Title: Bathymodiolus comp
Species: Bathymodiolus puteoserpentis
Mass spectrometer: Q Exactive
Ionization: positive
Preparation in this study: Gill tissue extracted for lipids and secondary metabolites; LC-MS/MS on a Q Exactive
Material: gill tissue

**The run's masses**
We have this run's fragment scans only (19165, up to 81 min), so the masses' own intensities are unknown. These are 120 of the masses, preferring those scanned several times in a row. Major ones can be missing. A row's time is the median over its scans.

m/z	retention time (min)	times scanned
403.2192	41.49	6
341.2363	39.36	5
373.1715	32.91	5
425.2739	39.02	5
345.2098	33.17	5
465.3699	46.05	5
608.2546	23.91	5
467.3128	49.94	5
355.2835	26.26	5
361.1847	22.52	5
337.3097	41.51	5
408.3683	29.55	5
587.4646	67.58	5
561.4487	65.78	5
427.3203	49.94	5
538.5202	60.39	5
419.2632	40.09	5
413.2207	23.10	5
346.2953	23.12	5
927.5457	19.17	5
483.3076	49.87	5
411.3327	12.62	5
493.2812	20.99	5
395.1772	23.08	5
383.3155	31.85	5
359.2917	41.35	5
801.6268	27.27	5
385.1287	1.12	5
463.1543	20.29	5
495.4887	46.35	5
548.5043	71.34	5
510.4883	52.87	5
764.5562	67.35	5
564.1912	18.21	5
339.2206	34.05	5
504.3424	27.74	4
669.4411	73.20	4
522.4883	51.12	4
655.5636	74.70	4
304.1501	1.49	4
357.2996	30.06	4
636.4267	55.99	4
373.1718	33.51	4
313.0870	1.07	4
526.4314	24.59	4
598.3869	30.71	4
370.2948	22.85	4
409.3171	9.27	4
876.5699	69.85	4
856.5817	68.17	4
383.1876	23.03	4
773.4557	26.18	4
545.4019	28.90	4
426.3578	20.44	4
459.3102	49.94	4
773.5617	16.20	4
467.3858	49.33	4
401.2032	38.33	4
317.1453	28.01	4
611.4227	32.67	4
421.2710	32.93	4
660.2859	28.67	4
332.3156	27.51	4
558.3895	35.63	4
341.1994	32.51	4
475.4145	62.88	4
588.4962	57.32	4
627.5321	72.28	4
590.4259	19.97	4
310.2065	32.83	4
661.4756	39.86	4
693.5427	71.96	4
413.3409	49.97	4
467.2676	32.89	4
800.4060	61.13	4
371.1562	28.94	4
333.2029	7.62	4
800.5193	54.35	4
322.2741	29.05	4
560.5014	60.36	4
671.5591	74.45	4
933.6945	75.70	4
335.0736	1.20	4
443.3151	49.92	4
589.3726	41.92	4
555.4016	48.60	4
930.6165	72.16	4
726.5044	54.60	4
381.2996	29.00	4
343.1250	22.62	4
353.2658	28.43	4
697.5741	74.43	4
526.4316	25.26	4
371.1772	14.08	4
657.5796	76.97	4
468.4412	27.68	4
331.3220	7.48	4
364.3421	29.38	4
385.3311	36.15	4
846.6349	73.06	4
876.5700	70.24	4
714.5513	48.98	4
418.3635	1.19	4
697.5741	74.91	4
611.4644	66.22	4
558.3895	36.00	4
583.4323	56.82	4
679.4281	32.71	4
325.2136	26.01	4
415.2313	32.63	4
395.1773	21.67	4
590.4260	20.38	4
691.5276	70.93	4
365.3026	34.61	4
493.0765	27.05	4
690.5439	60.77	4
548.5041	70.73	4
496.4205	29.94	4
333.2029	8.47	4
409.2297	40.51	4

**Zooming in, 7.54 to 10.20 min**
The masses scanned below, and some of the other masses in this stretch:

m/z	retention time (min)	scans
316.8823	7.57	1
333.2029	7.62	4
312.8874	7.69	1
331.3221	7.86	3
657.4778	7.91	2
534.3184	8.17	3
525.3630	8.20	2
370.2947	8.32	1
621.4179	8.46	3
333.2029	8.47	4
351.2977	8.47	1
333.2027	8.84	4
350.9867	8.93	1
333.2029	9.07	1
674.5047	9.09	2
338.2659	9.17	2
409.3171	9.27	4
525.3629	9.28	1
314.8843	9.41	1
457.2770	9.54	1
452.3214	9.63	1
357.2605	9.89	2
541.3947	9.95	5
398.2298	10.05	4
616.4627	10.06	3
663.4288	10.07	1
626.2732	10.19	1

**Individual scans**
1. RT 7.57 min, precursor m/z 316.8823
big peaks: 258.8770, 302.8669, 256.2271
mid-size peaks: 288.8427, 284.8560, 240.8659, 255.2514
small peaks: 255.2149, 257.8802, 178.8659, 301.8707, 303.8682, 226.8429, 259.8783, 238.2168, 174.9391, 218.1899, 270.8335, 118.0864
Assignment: Reads as inorganic or metal-containing ion.

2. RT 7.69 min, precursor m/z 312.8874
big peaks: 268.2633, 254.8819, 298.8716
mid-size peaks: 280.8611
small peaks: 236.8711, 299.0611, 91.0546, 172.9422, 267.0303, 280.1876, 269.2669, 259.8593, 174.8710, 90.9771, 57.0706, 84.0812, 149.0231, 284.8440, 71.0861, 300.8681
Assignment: Reads as inorganic or metal-containing ion.

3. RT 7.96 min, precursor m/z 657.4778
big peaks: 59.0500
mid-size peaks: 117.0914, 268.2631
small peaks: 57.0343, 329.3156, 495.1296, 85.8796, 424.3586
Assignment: [M+H]+ of C33H68O12, probably PPG (11), CC(O)COC(C)COC(C)COC(C)COC(C)COC(C)COC(C)COC(C)COC(C)COC(C)COC(C)CO.
Peaks:
- m/z 57.0343 C3H5O+
- m/z 59.0500 C3H7O+
- m/z 117.0914 C6H13O2+
Candidates for C33H68O12 [M+H]+, with the chance of each:
- PPG (11), CC(O)COC(C)COC(C)COC(C)COC(C)COC(C)COC(C)COC(C)COC(C)COC(C)COC(C)CO (0.90)
- other (0.10)

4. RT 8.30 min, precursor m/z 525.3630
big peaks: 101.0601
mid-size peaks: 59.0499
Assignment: Composition C26H53O10+; not identified further.
Peaks:
- m/z 59.0499 C3H7O+
- m/z 101.0601 C5H9O2+

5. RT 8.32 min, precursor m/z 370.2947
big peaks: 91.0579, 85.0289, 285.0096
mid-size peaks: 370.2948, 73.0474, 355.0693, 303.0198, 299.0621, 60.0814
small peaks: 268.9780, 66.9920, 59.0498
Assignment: Lipid: CAR 14:1 (C21H39NO4, [M+H]+).
Peaks:
- m/z 59.0498 C3H7O+
- m/z 60.0814 C3H10N+
- m/z 85.0289 C4H5O2+
- m/z 370.2948 precursor

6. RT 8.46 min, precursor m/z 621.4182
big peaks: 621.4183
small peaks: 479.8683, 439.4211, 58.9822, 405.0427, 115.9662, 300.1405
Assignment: Composition C30H62NaO11+; not identified further. Another ion of the same compound would help confirm this.

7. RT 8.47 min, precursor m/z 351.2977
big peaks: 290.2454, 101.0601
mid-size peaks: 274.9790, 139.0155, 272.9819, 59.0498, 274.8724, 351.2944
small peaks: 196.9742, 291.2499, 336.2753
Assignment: By mass alone: 101.0601 C5H9O2+, 59.0498 C3H7O+.

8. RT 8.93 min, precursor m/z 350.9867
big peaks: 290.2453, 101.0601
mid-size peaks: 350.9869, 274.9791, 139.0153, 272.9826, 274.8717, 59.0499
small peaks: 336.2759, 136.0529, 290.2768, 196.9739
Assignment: By mass alone: 101.0601 C5H9O2+, 59.0499 C3H7O+.

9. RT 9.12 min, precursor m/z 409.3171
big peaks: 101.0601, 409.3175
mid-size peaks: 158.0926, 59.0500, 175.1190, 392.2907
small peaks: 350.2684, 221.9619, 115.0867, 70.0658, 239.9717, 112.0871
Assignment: Likely formula C22H40N4O3 ([M+H]+, ion C22H41N4O3+).
Peaks:
- m/z 59.0500 C3H7O+
- m/z 70.0658 C4H8N+
- m/z 101.0601 C5H9O2+
- m/z 115.0867 C5H11N2O+
- m/z 158.0926 C6H12N3O2+
- m/z 175.1190 C6H15N4O2+
- m/z 392.2907 C22H38N3O3+ (loss of NH3)
- m/z 409.3175 precursor

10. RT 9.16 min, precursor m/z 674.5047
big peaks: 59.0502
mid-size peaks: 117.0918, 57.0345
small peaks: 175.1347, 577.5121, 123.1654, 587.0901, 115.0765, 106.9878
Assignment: Tentatively PPG (11), CC(O)COC(C)COC(C)COC(C)COC(C)COC(C)COC(C)COC(C)COC(C)COC(C)COC(C)CO (C33H68O12, [M+NH4]+). Another ion of the same compound would help confirm this.
Peaks:
- m/z 57.0345 C3H5O+
- m/z 59.0502 C3H7O+
- m/z 117.0918 C6H13O2+

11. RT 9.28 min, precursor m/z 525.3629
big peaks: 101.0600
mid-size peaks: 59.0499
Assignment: Best ion formula, uncertain: C26H53O10+.
Peaks:
- m/z 59.0499 C3H7O+
- m/z 101.0600 C5H9O2+

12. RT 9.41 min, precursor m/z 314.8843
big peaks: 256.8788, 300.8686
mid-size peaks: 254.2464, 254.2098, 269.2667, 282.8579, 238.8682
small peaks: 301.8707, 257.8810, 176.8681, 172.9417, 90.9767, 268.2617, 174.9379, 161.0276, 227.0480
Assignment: Reads as inorganic or metal-containing ion.

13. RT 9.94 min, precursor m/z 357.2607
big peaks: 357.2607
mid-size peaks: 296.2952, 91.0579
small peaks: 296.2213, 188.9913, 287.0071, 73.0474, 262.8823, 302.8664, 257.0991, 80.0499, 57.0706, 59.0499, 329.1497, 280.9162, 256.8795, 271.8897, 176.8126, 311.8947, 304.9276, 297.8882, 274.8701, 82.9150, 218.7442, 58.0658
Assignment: By mass alone: 80.0499 C5H6N+, 58.0658 C3H8N+, 57.0706 C4H9+.

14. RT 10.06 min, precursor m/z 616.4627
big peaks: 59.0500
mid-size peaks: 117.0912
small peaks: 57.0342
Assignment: Tentatively PPG (10), CC(O)COC(C)COC(C)COC(C)COC(C)COC(C)COC(C)COC(C)COC(C)COC(C)CO (C30H62O11, [M+NH4]+).
Peaks:
- m/z 57.0342 C3H5O+
- m/z 59.0500 C3H7O+
- m/z 117.0912 C6H13O2+
Candidates for C30H62O11 [M+NH4]+, with the chance of each:
- PPG (10), CC(O)COC(C)COC(C)COC(C)COC(C)COC(C)COC(C)COC(C)COC(C)COC(C)CO (0.57)
- CC(O)COC(C)COC(C)COC(C)COC(C)COCC(C)OCC(C)OCC(C)OCC(C)OCC(C)O (0.06)
- other (0.37)

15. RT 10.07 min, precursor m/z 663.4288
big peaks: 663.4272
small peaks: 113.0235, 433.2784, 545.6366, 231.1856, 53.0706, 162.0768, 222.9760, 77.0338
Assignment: Best ion formula, uncertain: C32H64NaO12+. Another ion of the same compound would help confirm this.

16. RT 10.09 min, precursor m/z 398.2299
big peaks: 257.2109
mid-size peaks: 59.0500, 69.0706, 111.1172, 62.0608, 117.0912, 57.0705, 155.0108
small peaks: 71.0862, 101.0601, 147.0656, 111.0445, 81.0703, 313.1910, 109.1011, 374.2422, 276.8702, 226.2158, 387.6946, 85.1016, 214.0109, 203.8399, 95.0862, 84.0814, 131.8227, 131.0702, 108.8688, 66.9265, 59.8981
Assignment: LPE 12:0, C17H36NO7P, [M+H]+; lysophosphatidylethanolamine by its class-specific fragments.
Peaks:
- m/z 57.0705 C4H9+
- m/z 59.0500 C3H7O+
- m/z 62.0608 C2H8NO+
- m/z 69.0706 C5H9+
- m/z 71.0862 C5H11+
- m/z 81.0703 C6H9+
- m/z 84.0814 C5H10N+
- m/z 85.1016 C6H13+
- m/z 95.0862 C7H11+
- m/z 101.0601 C5H9O2+
- m/z 109.1011 C8H13+
- m/z 111.0445 C6H7O2+
- m/z 111.1172 C8H15+
- m/z 117.0912 C6H13O2+
- m/z 131.0702 C6H11O3+
- m/z 147.0656 C6H11O4+
- m/z 155.0108 C3H8O5P+
- m/z 214.0109 C4H9NO7P+ (loss of C13H28)

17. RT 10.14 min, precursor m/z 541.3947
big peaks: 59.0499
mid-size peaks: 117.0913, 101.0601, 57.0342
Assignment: [M+H]+ of C27H56O10, probably PPG (9), CC(O)COC(C)COC(C)COC(C)COC(C)COC(C)COC(C)COC(C)COC(C)CO.
Peaks:
- m/z 57.0342 C3H5O+
- m/z 59.0499 C3H7O+
- m/z 101.0601 C5H9O2+
- m/z 117.0913 C6H13O2+
Candidates for C27H56O10 [M+H]+, with the chance of each:
- PPG (9), CC(O)COC(C)COC(C)COC(C)COC(C)COC(C)COC(C)COC(C)COC(C)CO (0.71)
- other (0.29)

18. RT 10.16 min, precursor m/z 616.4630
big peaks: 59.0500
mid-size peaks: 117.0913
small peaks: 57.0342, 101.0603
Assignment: Tentatively PPG (10), CC(O)COC(C)COC(C)COC(C)COC(C)COC(C)COC(C)COC(C)COC(C)COC(C)CO (C30H62O11, [M+NH4]+).
Peaks:
- m/z 57.0342 C3H5O+
- m/z 59.0500 C3H7O+
- m/z 117.0913 C6H13O2+
Candidates for C30H62O11 [M+NH4]+, with the chance of each:
- PPG (10), CC(O)COC(C)COC(C)COC(C)COC(C)COC(C)COC(C)COC(C)COC(C)COC(C)CO (0.58)
- CC(O)COC(C)COC(C)COC(C)COC(C)COCC(C)OCC(C)OCC(C)OCC(C)OCC(C)O (0.06)
- other (0.36)

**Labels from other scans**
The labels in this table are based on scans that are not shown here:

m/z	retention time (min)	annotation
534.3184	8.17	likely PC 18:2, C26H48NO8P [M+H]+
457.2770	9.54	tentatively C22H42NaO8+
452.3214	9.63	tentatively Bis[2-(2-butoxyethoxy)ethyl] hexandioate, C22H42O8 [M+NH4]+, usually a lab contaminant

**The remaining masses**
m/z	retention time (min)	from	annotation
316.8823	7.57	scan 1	probably an inorganic or metal-containing ion
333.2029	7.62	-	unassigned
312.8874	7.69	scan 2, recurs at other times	probably an inorganic or metal-containing ion (perhaps background, or a peak's tail)
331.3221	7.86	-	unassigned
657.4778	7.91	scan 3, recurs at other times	likely PPG (11), C33H68O12 [M+H]+, usually a lab contaminant (perhaps background, or a peak's tail)
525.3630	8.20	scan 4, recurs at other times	C26H53O10+ (perhaps background, or a peak's tail)
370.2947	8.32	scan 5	CAR 14:1, C21H39NO4 [M+H]+
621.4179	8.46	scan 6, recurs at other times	probably C30H62NaO11+ (perhaps background, or a peak's tail)
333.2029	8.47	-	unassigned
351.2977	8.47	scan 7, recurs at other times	unassigned (perhaps background, or a peak's tail)
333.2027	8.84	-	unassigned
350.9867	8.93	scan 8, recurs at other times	unassigned (perhaps background, or a peak's tail)
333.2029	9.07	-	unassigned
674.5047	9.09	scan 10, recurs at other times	tentatively PPG (11), C33H68O12 [M+NH4]+, usually a lab contaminant (perhaps background, or a peak's tail)
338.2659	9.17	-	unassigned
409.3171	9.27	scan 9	probably C22H40N4O3 [M+H]+
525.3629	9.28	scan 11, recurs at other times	tentatively C26H53O10+ (perhaps background, or a peak's tail)
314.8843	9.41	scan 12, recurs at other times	probably an inorganic or metal-containing ion (perhaps background, or a peak's tail)
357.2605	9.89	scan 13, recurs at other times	unassigned (perhaps background, or a peak's tail)
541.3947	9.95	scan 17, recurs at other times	likely PPG (9), C27H56O10 [M+H]+, usually a lab contaminant (perhaps background, or a peak's tail)
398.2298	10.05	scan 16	LPE 12:0, C17H36NO7P [M+H]+
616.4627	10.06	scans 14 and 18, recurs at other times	tentatively PPG (10), C30H62O11 [M+NH4]+, usually a lab contaminant (perhaps background, or a peak's tail)
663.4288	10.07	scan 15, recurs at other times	tentatively C32H64NaO12+ (perhaps background, or a peak's tail)
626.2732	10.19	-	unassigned